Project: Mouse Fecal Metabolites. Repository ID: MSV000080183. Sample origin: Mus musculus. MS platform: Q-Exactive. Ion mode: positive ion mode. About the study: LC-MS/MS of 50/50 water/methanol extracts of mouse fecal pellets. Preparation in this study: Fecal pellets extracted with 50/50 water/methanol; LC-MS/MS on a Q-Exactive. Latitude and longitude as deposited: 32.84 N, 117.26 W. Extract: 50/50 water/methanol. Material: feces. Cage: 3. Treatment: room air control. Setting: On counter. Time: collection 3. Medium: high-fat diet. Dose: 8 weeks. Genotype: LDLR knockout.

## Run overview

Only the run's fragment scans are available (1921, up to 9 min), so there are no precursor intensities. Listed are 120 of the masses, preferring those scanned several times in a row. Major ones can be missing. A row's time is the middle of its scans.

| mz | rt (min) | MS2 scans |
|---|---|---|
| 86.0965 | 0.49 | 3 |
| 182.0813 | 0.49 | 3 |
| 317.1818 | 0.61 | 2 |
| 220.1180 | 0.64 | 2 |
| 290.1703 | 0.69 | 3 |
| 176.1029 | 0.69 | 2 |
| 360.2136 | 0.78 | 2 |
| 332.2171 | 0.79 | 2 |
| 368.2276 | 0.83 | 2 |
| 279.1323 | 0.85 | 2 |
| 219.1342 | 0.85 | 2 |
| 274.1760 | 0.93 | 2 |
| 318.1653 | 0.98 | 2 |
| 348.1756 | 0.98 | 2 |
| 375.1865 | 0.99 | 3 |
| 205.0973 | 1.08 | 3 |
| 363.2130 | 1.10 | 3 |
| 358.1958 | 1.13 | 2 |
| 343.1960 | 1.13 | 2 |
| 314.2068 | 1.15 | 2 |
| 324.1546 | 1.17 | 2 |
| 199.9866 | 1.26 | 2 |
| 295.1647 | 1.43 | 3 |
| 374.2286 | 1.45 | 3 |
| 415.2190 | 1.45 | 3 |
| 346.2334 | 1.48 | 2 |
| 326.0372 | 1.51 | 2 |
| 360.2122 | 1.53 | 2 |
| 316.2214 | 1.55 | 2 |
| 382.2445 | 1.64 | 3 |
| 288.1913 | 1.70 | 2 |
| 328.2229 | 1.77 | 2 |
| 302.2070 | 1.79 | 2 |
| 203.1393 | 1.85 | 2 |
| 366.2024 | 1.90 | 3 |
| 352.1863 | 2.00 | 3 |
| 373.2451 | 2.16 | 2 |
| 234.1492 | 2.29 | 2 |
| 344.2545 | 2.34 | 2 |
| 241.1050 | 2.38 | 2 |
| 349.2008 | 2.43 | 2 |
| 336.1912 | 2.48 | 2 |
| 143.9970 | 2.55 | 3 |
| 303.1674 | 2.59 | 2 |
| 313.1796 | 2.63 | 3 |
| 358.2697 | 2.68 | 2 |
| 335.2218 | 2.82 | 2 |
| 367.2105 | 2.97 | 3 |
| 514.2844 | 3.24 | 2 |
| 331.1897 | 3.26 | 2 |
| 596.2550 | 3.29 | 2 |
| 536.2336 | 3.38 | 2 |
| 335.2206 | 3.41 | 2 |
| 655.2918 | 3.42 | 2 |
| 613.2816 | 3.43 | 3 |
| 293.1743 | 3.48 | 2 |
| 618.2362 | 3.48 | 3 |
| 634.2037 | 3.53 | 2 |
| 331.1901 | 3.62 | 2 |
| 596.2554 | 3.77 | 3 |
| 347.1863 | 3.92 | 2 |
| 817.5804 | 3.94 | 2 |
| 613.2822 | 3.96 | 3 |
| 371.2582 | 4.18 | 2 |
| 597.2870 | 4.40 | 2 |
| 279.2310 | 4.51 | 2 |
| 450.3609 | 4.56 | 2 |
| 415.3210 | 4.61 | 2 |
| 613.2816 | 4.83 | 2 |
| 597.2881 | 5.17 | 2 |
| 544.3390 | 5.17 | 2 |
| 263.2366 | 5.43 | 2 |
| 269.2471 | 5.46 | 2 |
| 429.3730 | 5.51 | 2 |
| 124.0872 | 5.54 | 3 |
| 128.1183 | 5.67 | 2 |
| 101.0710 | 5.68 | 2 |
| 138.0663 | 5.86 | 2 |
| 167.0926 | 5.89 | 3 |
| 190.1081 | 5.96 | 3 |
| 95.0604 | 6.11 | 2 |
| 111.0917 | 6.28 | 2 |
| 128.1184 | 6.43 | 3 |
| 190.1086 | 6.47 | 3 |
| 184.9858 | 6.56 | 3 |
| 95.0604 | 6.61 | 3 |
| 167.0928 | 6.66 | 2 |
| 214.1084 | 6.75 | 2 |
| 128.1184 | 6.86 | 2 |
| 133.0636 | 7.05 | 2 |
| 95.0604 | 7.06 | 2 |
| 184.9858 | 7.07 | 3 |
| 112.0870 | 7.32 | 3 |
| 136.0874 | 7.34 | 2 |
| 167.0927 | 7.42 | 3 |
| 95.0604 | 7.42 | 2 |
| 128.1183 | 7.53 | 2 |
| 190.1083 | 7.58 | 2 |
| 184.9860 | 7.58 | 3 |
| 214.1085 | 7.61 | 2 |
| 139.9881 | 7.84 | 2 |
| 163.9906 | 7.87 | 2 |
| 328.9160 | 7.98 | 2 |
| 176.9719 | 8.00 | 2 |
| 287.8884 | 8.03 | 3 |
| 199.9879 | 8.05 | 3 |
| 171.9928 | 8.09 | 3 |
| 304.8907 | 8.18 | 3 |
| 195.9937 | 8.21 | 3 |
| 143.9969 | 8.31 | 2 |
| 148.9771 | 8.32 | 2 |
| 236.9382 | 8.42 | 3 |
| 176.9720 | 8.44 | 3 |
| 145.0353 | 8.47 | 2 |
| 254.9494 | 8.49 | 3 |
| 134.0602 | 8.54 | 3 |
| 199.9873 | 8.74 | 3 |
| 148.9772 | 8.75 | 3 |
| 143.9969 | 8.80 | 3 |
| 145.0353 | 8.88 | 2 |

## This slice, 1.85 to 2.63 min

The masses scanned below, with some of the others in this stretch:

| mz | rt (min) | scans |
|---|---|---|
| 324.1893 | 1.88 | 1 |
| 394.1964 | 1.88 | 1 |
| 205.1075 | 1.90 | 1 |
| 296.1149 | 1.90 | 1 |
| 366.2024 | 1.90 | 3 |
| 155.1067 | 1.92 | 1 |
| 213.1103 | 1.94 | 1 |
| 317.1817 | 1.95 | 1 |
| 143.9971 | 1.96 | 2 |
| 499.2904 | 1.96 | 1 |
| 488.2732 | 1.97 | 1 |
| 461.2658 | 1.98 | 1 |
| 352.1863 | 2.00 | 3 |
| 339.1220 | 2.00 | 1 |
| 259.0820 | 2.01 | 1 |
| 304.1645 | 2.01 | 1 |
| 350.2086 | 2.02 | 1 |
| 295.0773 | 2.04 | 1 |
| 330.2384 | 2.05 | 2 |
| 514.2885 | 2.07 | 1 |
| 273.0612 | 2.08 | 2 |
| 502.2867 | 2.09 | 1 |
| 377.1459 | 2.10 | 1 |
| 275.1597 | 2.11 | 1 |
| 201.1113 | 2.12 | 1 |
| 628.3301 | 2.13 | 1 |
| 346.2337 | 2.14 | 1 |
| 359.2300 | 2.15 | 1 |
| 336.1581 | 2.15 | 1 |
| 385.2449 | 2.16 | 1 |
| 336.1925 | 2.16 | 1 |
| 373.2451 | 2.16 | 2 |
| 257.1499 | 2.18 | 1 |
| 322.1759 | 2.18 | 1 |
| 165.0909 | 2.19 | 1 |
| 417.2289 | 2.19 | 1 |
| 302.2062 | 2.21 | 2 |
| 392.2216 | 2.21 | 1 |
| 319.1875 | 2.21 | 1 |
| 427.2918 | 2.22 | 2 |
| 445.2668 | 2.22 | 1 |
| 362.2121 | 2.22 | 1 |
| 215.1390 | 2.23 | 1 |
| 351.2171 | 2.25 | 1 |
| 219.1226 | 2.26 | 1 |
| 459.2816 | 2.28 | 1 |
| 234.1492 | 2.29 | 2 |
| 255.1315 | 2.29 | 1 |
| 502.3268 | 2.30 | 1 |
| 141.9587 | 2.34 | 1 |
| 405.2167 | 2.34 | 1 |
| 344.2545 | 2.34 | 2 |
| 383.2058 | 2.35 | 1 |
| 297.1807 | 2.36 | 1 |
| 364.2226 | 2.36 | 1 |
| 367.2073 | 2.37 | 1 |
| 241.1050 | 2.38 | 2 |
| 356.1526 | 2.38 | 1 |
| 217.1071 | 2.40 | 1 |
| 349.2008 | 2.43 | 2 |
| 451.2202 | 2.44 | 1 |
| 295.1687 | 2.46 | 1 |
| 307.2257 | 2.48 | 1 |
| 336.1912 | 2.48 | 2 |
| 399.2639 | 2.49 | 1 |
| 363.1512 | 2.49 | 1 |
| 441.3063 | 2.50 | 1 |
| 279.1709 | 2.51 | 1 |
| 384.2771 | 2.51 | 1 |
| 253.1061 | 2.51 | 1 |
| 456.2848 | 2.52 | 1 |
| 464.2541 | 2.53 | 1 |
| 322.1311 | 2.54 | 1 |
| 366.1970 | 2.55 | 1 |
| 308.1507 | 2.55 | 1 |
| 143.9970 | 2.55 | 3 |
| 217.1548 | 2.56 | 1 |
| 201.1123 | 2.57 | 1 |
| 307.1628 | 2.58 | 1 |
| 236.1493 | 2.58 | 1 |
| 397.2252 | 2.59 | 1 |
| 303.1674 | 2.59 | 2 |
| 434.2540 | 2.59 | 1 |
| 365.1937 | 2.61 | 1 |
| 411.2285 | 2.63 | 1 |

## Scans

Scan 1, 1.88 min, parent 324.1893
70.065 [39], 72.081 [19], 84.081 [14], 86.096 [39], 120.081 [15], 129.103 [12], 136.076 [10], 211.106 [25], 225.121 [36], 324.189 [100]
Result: Ion C14H27N3NaO4+, likely [M+Na]+ of C14H27N3O4; structure open. Confidence 0.79.
Peaks:
m/z 324.189 C14H27N3NaO4+ precursor
m/z 225.121 C9H18N2NaO3+ (loss of C5H9NO)
m/z 211.106 C8H16N2NaO3+ (loss of C6H11NO)
m/z 136.076 C8H10NO+
m/z 129.103 C6H13N2O+ (loss of C8H14NNaO3)
m/z 120.081 C8H10N+
m/z 86.096 C5H12N+
m/z 84.081 C5H10N+
m/z 72.081 C4H10N+
m/z 70.065 C4H8N+

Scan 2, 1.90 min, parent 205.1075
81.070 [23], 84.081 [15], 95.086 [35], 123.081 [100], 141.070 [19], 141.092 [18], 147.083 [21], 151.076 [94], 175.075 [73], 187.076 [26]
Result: Neutral losses: 3 H2O to 151.076, CH2O2 + H2O to 141.092. Low-mass fragments fit 141.092 C8H13O2+, 95.086 C7H11+, 84.081 C5H10N+, 81.070 C6H9+. Commonly read as 84.081 (lysine or pipecolate immonium), though other structures fit.

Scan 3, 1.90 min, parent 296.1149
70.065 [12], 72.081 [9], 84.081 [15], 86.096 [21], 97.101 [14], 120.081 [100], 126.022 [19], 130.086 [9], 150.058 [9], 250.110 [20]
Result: Ion C11H22NO6S+, likely [M+H]+ of C11H21NO6S; structure open. Confidence 0.76.
Peaks:
m/z 250.110 C10H20NO4S+ (loss of CH2O2)
m/z 150.058 C5H12NO2S+ (loss of C6H10O4)
m/z 130.086 C6H12NO2+ (loss of C5H10O4S)
m/z 126.022 C2H8NO3S+ (loss of C9H14O3)
m/z 120.081 C8H10N+
m/z 97.101 C7H13+ (loss of C4H9NO6S)
m/z 86.096 C5H12N+
m/z 84.081 C5H10N+
m/z 72.081 C4H10N+
m/z 70.065 C4H8N+
Candidates for C11H21NO6S [M+H]+, with the chance of each:
CC(CCCC(C)C(=O)NCCS(=O)(=O)O)C(=O)O (in silico) (12%)
none of these (88%)

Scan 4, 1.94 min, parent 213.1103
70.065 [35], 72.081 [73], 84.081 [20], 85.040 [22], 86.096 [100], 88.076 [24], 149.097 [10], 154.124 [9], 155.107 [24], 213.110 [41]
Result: Low-mass fragments fit 88.076 C4H10NO+, 84.081 C5H10N+, 72.081 C4H10N+, 70.065 C4H8N+. Commonly read as 84.081 (lysine or pipecolate immonium), 70.065 (proline immonium), though other structures fit.

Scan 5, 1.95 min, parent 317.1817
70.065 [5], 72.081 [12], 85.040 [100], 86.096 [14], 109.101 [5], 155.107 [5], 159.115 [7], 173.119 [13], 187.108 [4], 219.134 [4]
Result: Low-mass fragments fit 109.101 C8H13+, 86.096 C5H12N+, 85.040 C3H5N2O+, 72.081 C4H10N+, 70.065 C4H8N+. Candidate ion formulas, none certain: C13H25N4O5+, score 0.15.

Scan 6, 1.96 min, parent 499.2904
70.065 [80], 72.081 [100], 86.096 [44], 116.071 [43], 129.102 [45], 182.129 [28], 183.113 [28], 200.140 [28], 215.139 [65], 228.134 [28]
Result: Ion C22H39N6O7+, likely [M+H]+ of C22H38N6O7; structure open. Confidence 0.83. Likely class: Polypeptides.
Peaks:
m/z 228.134 C10H18N3O3+
m/z 215.139 C10H19N2O3+
m/z 200.140 C9H18N3O2+
m/z 183.113 C9H15N2O2+
m/z 182.129 C9H16N3O+
m/z 129.102 C6H13N2O+
m/z 116.071 C5H10NO2+
m/z 86.096 C5H12N+
m/z 72.081 C4H10N+
m/z 70.065 C4H8N+
Candidates for C22H38N6O7 [M+H]+, with the chance of each:
CC(C)C(NC(=O)C(N)CCC(N)=O)C(=O)NCC(=O)NC(C(=O)N1CCCC1C(=O)O)C(C)C (in silico) (12%)
none of these (88%)

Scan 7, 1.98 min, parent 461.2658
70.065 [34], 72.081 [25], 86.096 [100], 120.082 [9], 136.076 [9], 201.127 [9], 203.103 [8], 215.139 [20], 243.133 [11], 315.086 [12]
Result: Low-mass fragments fit 136.076 C8H10NO+, 86.096 C5H12N+, 72.081 C4H10N+, 70.065 C4H8N+. Commonly read as 86.096 (leucine or isoleucine immonium), 70.065 (proline immonium), though other structures fit. Candidate ion formulas, none certain: C25H37N2O6+, score 0.08.

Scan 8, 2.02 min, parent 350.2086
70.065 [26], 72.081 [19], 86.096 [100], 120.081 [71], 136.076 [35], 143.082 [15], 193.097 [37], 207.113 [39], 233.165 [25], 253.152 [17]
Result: Ion C18H28N3O4+, likely [M+H]+ of C18H27N3O4; structure open. Confidence 0.98. Likely class: Polypeptides.
Peaks:
m/z 233.165 C14H21N2O+ (loss of C4H7NO3)
m/z 207.113 C11H15N2O2+ (loss of C7H13NO2)
m/z 193.097 C10H13N2O2+ (loss of C8H15NO2)
m/z 143.082 C6H11N2O2+
m/z 136.076 C8H10NO+
m/z 120.081 C8H10N+
m/z 86.096 C5H12N+
m/z 72.081 C4H10N+
m/z 70.065 C4H8N+
Candidates for C18H27N3O4 [M+H]+, with the chance of each:
Leu-Ala-Phe, CC(C)CC(N)C(=O)NC(C)C(=O)NC(Cc1ccccc1)C(=O)O (10%)
Ile-Ala-Phe, CCC(C)C(N)C(=O)NC(C)C(=O)NC(Cc1ccccc1)C(=O)O (3%)
none of these (87%)

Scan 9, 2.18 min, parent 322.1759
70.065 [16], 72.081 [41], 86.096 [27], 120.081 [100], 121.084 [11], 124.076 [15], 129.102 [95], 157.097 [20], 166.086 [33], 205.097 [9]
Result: [M+H]+ of C16H23N3O4; a weak lead is Val-Gly-Phe, CC(C)C(N)C(=O)NCC(=O)NC(Cc1ccccc1)C(=O)O or something close to it. Confidence 0.64. Likely class: Polypeptides.
Peaks:
m/z 205.097 C11H13N2O2+ (loss of C5H11NO2)
m/z 166.086 C9H12NO2+ (loss of C7H12N2O2)
m/z 157.097 C7H13N2O2+ (loss of C9H11NO2)
m/z 129.102 C6H13N2O+ (loss of C10H11NO3)
m/z 124.076 C7H10NO+ (loss of C9H14N2O3)
m/z 120.081 C8H10N+
m/z 86.096 C5H12N+
m/z 72.081 C4H10N+
m/z 70.065 C4H8N+

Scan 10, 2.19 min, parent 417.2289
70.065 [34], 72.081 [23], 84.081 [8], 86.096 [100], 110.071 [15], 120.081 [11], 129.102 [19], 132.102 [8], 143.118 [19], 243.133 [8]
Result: Low-mass fragments fit 120.081 C8H10N+, 86.096 C5H12N+, 84.081 C5H10N+, 72.081 C4H10N+, 70.065 C4H8N+. Commonly read as 86.096 (leucine or isoleucine immonium), 70.065 (proline immonium), though other structures fit.

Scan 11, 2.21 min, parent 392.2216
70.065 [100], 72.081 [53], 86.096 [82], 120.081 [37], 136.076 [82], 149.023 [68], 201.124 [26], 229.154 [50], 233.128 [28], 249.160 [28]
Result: Low-mass fragments fit 120.081 C8H10N+, 86.096 C5H12N+, 72.081 C4H10N+, 70.065 C4H8N+. Commonly read as 120.081 (phenylalanine immonium), 86.096 (leucine or isoleucine immonium), 70.065 (proline immonium), though other structures fit. Candidate ion formulas, none certain: C17H34N3O5S+, score 0.17.

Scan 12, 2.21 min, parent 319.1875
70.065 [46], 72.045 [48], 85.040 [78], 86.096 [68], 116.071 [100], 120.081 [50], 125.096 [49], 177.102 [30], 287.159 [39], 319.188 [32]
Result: Low-mass fragments fit 120.081 C8H10N+, 116.071 C5H10NO2+, 86.096 C5H12N+, 85.040 C3H5N2O+, 72.045 C3H6NO+, 70.065 C4H8N+. Commonly read as 120.081 (phenylalanine immonium), 86.096 (leucine or isoleucine immonium), 70.065 (proline immonium), though other structures fit. Candidate ion formulas, none certain: C14H27N2O6+, score 0.10.

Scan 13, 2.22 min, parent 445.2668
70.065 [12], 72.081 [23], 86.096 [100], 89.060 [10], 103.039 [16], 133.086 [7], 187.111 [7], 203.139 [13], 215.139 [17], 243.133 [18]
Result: Ion C20H37N4O7+, likely [M+H]+ of C20H36N4O7; structure open. Confidence 0.89.
Peaks:
m/z 243.133 C11H19N2O4+
m/z 215.139 C10H19N2O3+
m/z 203.139 C9H19N2O3+
m/z 133.086 C6H13O3+
m/z 103.039 C4H7O3+
m/z 89.060 C4H9O2+
m/z 86.096 C5H12N+
m/z 72.081 C4H10N+
m/z 70.065 C4H8N+

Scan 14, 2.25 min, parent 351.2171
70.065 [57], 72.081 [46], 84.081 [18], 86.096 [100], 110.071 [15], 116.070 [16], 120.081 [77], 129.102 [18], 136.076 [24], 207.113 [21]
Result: Low-mass fragments fit 120.081 C8H10N+, 116.070 C5H10NO2+, 86.096 C5H12N+, 84.081 C5H10N+, 72.081 C4H10N+, 70.065 C4H8N+. Commonly read as 120.081 (phenylalanine immonium), 86.096 (leucine or isoleucine immonium), 84.081 (lysine or pipecolate immonium), though other structures fit.

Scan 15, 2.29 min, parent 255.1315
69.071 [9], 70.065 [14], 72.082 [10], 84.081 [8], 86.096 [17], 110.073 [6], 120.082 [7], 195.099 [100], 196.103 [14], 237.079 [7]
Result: Tentative composition C10H20N2NaO4+. The call may need more than this one scan. Confidence 0.68.
Peaks:
m/z 195.099 C9H16NaO3+ (loss of CH4N2O)
m/z 86.096 C5H12N+ (loss of C5H8NNaO4)
m/z 84.081 C5H10N+ (loss of C5H10NNaO4)
m/z 72.082 C4H10N+ (loss of C6H10NNaO4)
m/z 70.065 C4H8N+ (loss of C6H12NNaO4)
m/z 69.071 C5H9+ (loss of C5H11N2NaO4)

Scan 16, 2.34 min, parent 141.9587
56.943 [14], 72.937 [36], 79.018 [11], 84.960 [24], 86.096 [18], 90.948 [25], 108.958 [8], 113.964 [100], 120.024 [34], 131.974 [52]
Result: Likely inorganic or metal-containing ion. Confidence 0.80.

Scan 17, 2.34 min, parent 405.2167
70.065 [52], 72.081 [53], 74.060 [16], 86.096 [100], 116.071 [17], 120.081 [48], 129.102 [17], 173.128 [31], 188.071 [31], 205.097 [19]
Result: Low-mass fragments fit 120.081 C8H10N+, 116.071 C5H10NO2+, 86.096 C5H12N+, 74.060 C3H8NO+, 72.081 C4H10N+, 70.065 C4H8N+. Commonly read as 120.081 (phenylalanine immonium), 86.096 (leucine or isoleucine immonium), 70.065 (proline immonium), though other structures fit. Candidate ion formulas, none certain: C25H29N2O3+, score 0.36.

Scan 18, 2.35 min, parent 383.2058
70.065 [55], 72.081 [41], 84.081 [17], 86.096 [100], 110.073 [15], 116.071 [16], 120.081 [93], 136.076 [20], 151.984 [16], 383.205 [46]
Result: Low-mass fragments fit 136.076 C8H10NO+, 120.081 C8H10N+, 116.071 C5H10NO2+, 86.096 C5H12N+, 84.081 C5H10N+, 72.081 C4H10N+, 70.065 C4H8N+. Commonly read as 136.076 (tyrosine immonium), 120.081 (phenylalanine immonium), 86.096 (leucine or isoleucine immonium), though other structures fit.

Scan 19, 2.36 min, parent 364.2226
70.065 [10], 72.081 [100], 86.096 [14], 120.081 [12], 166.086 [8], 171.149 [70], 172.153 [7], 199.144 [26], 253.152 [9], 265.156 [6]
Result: [M+H]+ of C19H29N3O4; probably Val-Val-Phe, CC(C)C(N)C(=O)NC(C(=O)NC(Cc1ccccc1)C(=O)O)C(C)C or a near isomer. Confidence 0.74. Likely class: Polypeptides.
Peaks:
m/z 265.156 C14H21N2O3+ (loss of C5H9NO)
m/z 199.144 C10H19N2O2+ (loss of C9H11NO2)
m/z 171.149 C9H19N2O+ (loss of C10H11NO3)
m/z 166.086 C9H12NO2+ (loss of C10H18N2O2)
m/z 120.081 C8H10N+
m/z 86.096 C5H12N+
m/z 72.081 C4H10N+
m/z 70.065 C4H8N+

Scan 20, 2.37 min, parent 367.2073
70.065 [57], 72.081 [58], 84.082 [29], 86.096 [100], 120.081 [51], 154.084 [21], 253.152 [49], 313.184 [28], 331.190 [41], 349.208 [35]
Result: Low-mass fragments fit 120.081 C8H10N+, 86.096 C5H12N+, 84.082 C5H10N+, 72.081 C4H10N+, 70.065 C4H8N+. Commonly read as 120.081 (phenylalanine immonium), 86.096 (leucine or isoleucine immonium), 84.082 (lysine or pipecolate immonium), though other structures fit.

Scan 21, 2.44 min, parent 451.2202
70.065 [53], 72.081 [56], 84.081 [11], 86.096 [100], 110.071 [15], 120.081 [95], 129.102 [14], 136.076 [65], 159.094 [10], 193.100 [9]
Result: Tentative composition C21H31N4O7+. Confidence 0.69.
Peaks:
m/z 136.076 C8H10NO+
m/z 129.102 C6H13N2O+
m/z 120.081 C8H10N+
m/z 110.071 C5H8N3+
m/z 86.096 C5H12N+
m/z 84.081 C5H10N+
m/z 72.081 C4H10N+
m/z 70.065 C4H8N+

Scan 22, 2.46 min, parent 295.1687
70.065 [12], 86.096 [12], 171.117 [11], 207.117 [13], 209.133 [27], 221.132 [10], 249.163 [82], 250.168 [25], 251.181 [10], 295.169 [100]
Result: Neutral losses: CH2O2 to 249.163. Low-mass fragments fit 171.117 C13H15+, 86.096 C5H12N+, 70.065 C4H8N+.

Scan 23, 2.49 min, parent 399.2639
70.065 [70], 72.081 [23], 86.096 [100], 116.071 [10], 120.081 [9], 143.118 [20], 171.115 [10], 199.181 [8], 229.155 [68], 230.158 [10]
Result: Candidate ion formulas, none certain: C24H35N2O3+, score 0.55. If right, neutral C24H34N2O3, [M+H]+. Assuming C24H35N2O3+: assigned ions: 229.155 C11H21N2O3+, 199.181 C11H23N2O+, 143.118 C7H15N2O+, 120.081 C8H10N+, 116.071 C5H10NO2+, 86.096 C5H12N+, 72.081 C4H10N+, 70.065 C4H8N+.

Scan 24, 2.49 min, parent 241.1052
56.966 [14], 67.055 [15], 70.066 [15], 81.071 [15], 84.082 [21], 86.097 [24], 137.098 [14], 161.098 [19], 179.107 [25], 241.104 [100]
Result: Low-mass fragments fit 86.097 C5H12N+, 84.082 C5H10N+, 81.071 C6H9+, 70.066 C4H8N+, 67.055 C5H7+. Commonly read as 86.097 (leucine or isoleucine immonium), 84.082 (lysine or pipecolate immonium), 70.066 (proline immonium), though other structures fit.

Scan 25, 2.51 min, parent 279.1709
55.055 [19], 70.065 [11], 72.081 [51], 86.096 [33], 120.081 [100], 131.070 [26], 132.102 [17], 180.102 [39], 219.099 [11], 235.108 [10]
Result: Ion C15H23N2O3+, likely [M+H]+ of C15H22N2O3; structure open. Confidence 0.82. Likely class: Carboxylic acids and derivatives.
Peaks:
m/z 235.108 C12H15N2O3+ (loss of C3H8)
m/z 180.102 C10H14NO2+ (loss of C5H9NO)
m/z 132.102 C6H14NO2+ (loss of C9H9NO)
m/z 131.070 C6H11O3+ (loss of C9H12N2)
m/z 120.081 C8H10N+ (loss of C7H13NO3)
m/z 86.096 C5H12N+ (loss of C10H11NO3)
m/z 72.081 C4H10N+
m/z 70.065 C4H8N+
m/z 55.055 C4H7+

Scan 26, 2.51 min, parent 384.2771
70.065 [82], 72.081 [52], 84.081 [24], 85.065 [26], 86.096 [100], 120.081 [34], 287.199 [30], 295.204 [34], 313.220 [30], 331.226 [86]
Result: Low-mass fragments fit 120.081 C8H10N+, 86.096 C5H12N+, 84.081 C5H10N+, 72.081 C4H10N+, 70.065 C4H8N+. Commonly read as 120.081 (phenylalanine immonium), 86.096 (leucine or isoleucine immonium), 84.081 (lysine or pipecolate immonium), though other structures fit.

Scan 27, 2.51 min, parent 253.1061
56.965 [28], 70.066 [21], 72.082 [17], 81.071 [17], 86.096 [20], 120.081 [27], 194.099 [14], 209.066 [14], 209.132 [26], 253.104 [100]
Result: Low-mass fragments fit 120.081 C8H10N+, 86.096 C5H12N+, 81.071 C6H9+, 72.082 C4H10N+, 70.066 C4H8N+. Commonly read as 120.081 (phenylalanine immonium), 86.096 (leucine or isoleucine immonium), 70.066 (proline immonium), though other structures fit.

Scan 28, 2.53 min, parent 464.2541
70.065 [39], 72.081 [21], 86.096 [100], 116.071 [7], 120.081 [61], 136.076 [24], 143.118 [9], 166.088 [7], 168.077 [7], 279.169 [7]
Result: Low-mass fragments fit 136.076 C8H10NO+, 120.081 C8H10N+, 116.071 C5H10NO2+, 86.096 C5H12N+, 72.081 C4H10N+, 70.065 C4H8N+. Commonly read as 136.076 (tyrosine immonium), 120.081 (phenylalanine immonium), 86.096 (leucine or isoleucine immonium), though other structures fit.

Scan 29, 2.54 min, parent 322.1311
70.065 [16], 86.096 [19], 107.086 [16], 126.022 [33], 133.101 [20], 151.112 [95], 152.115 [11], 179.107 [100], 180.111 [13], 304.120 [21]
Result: Tentative composition C13H24NO6S+. Confidence 0.73.
Peaks:
m/z 304.120 C13H22NO5S+ (loss of H2O)
m/z 179.107 C11H15O2+
m/z 151.112 C10H15O+ (loss of C3H9NO5S)
m/z 133.101 C10H13+
m/z 126.022 C2H8NO3S+ (loss of C11H16O3)
m/z 107.086 C8H11+
m/z 86.096 C5H12N+
m/z 70.065 C4H8N+

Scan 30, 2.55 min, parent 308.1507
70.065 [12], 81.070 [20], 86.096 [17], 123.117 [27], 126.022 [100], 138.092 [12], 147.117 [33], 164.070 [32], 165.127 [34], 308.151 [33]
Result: Ion C13H26NO5S+, likely [M+H]+ of C13H25NO5S; structure open. Confidence 0.83.
Peaks:
m/z 308.151 C13H26NO5S+ precursor
m/z 165.127 C11H17O+
m/z 164.070 C9H10NO2+
m/z 147.117 C11H15+
m/z 138.092 C8H12NO+
m/z 126.022 C2H8NO3S+ (loss of C11H18O2)
m/z 123.117 C9H15+ (loss of C4H11NO5S)
m/z 86.096 C5H12N+
m/z 81.070 C6H9+
m/z 70.065 C4H8N+

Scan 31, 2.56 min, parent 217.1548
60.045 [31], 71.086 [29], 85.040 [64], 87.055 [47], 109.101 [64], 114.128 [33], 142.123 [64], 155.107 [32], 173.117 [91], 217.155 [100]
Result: Tentative composition C10H21N2O3+. Confidence 0.50.
Peaks:
m/z 217.155 C10H21N2O3+ precursor
m/z 173.117 C9H17O3+ (loss of CH4N2)
m/z 155.107 C9H15O2+ (loss of CH6N2O)
m/z 142.123 C8H16NO+ (loss of C2H5NO2)
m/z 114.128 C7H16N+ (loss of C3H5NO3)
m/z 109.101 C8H13+ (loss of C2H8N2O3)
m/z 87.055 C3H7N2O+ (loss of C7H14O2)
m/z 85.040 C3H5N2O+ (loss of C7H16O2)
m/z 71.086 C5H11+ (loss of C5H10N2O3)
m/z 60.045 C2H6NO+ (loss of C8H15NO2)

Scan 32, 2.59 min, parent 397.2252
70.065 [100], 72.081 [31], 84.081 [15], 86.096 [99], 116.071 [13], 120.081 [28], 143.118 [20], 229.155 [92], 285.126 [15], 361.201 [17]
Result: Tentative composition C22H29N4O3+. Another ion of the same compound would help confirm this. Confidence 0.66.
Peaks:
m/z 361.201 C22H25N4O+ (loss of 2 H2O)
m/z 229.155 C11H21N2O3+ (loss of C11H8N2)
m/z 143.118 C7H15N2O+
m/z 120.081 C8H10N+
m/z 116.071 C5H10NO2+
m/z 86.096 C5H12N+
m/z 84.081 C5H10N+
m/z 72.081 C4H10N+
m/z 70.065 C4H8N+

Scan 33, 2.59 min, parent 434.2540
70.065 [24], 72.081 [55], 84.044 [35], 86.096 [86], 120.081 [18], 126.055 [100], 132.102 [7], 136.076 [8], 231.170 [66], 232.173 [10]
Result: Low-mass fragments fit 120.081 C8H10N+, 86.096 C5H12N+, 84.044 C4H6NO+, 72.081 C4H10N+, 70.065 C4H8N+. Commonly read as 120.081 (phenylalanine immonium), 86.096 (leucine or isoleucine immonium), 84.044 (glutamate or glutamine fragment), though other structures fit.

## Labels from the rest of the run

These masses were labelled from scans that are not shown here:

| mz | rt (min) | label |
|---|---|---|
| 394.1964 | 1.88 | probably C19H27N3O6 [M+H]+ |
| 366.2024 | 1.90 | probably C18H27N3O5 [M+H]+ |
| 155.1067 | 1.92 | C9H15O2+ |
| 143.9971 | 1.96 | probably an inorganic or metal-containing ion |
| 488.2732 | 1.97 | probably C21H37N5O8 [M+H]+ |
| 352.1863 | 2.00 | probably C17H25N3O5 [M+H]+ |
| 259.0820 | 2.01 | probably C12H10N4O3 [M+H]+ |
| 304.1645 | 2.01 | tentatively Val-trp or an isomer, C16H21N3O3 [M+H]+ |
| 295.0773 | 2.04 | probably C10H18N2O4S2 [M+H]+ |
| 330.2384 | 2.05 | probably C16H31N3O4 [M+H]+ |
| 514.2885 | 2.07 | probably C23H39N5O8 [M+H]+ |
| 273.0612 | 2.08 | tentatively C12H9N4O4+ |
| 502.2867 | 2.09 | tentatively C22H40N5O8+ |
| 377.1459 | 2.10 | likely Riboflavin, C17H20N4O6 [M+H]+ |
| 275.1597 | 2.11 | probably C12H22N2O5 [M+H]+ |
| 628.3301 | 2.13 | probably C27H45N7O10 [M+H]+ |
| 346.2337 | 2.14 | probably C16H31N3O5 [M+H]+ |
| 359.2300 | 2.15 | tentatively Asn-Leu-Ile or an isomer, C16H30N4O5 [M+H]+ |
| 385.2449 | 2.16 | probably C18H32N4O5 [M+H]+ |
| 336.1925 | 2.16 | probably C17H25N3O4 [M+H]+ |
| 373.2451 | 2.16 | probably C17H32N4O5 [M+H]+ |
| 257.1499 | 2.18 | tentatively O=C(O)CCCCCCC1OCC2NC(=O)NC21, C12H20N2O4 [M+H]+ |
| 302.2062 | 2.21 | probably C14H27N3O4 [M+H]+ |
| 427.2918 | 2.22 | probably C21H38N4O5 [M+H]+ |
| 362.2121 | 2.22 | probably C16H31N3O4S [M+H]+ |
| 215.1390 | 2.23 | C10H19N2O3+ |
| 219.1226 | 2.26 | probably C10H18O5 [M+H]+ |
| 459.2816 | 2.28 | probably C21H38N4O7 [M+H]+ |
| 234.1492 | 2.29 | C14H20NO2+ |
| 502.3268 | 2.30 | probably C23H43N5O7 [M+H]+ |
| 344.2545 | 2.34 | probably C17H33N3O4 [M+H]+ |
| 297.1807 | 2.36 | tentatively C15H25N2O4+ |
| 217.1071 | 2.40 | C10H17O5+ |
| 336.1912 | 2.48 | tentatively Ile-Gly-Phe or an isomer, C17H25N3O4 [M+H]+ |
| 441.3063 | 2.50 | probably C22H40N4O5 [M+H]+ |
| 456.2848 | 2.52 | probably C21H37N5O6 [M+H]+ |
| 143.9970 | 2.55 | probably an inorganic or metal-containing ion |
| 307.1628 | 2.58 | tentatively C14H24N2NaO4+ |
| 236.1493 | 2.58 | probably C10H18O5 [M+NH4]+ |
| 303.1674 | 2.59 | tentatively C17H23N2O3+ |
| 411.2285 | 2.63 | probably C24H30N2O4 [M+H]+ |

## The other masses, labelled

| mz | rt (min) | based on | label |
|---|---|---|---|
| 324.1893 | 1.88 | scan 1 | probably C14H27N3O4 [M+Na]+ |
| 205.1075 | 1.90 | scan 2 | unlabelled |
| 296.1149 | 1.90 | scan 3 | probably C11H21NO6S [M+H]+ |
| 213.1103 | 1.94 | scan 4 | unlabelled |
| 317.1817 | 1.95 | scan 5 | unlabelled |
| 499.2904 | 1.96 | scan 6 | probably C22H38N6O7 [M+H]+ |
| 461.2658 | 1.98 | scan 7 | unlabelled |
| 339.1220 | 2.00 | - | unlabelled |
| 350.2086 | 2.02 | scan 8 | probably C18H27N3O4 [M+H]+ |
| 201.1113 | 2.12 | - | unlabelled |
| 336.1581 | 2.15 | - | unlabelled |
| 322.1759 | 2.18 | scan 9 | tentatively Val-Gly-Phe or an isomer, C16H23N3O4 [M+H]+ |
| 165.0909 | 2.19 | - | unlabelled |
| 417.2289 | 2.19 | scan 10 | unlabelled |
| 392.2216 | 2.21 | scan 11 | unlabelled |
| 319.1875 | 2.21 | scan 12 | unlabelled |
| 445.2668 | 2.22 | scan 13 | probably C20H36N4O7 [M+H]+ |
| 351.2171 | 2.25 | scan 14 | unlabelled |
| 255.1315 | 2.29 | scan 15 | tentatively C10H20N2NaO4+ |
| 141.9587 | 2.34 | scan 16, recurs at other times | probably an inorganic or metal-containing ion (perhaps background, or a peak's tail) |
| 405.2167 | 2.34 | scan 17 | unlabelled |
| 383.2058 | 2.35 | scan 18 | unlabelled |
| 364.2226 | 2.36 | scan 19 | likely Val-Val-Phe or an isomer, C19H29N3O4 [M+H]+ |
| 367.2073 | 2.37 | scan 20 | unlabelled |
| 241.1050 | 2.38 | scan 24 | unlabelled |
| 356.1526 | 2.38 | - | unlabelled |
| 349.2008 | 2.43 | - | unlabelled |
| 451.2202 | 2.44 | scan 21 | tentatively C21H31N4O7+ |
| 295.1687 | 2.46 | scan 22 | unlabelled |
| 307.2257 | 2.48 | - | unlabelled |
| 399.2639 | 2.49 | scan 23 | unlabelled |
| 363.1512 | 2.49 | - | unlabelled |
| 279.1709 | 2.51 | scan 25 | probably C15H22N2O3 [M+H]+ |
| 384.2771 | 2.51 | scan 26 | unlabelled |
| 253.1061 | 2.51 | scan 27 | unlabelled |
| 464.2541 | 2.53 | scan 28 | unlabelled |
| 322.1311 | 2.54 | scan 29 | tentatively C13H24NO6S+ |
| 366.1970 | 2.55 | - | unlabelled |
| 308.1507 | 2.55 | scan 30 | probably C13H25NO5S [M+H]+ |
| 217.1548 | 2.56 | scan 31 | tentatively C10H21N2O3+ |
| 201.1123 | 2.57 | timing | probably [M+H-H2O]+ of the molecule that gives 236.1493 (C10H18O5) |
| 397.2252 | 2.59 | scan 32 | tentatively C22H29N4O3+ |
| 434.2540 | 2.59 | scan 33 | unlabelled |
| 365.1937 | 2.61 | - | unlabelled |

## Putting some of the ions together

- At 2.58 min, 2 masses probably come from one molecule, C10H18O5: 236.1493 [M+NH4]+ and 201.1123 [M+H-H2O]+.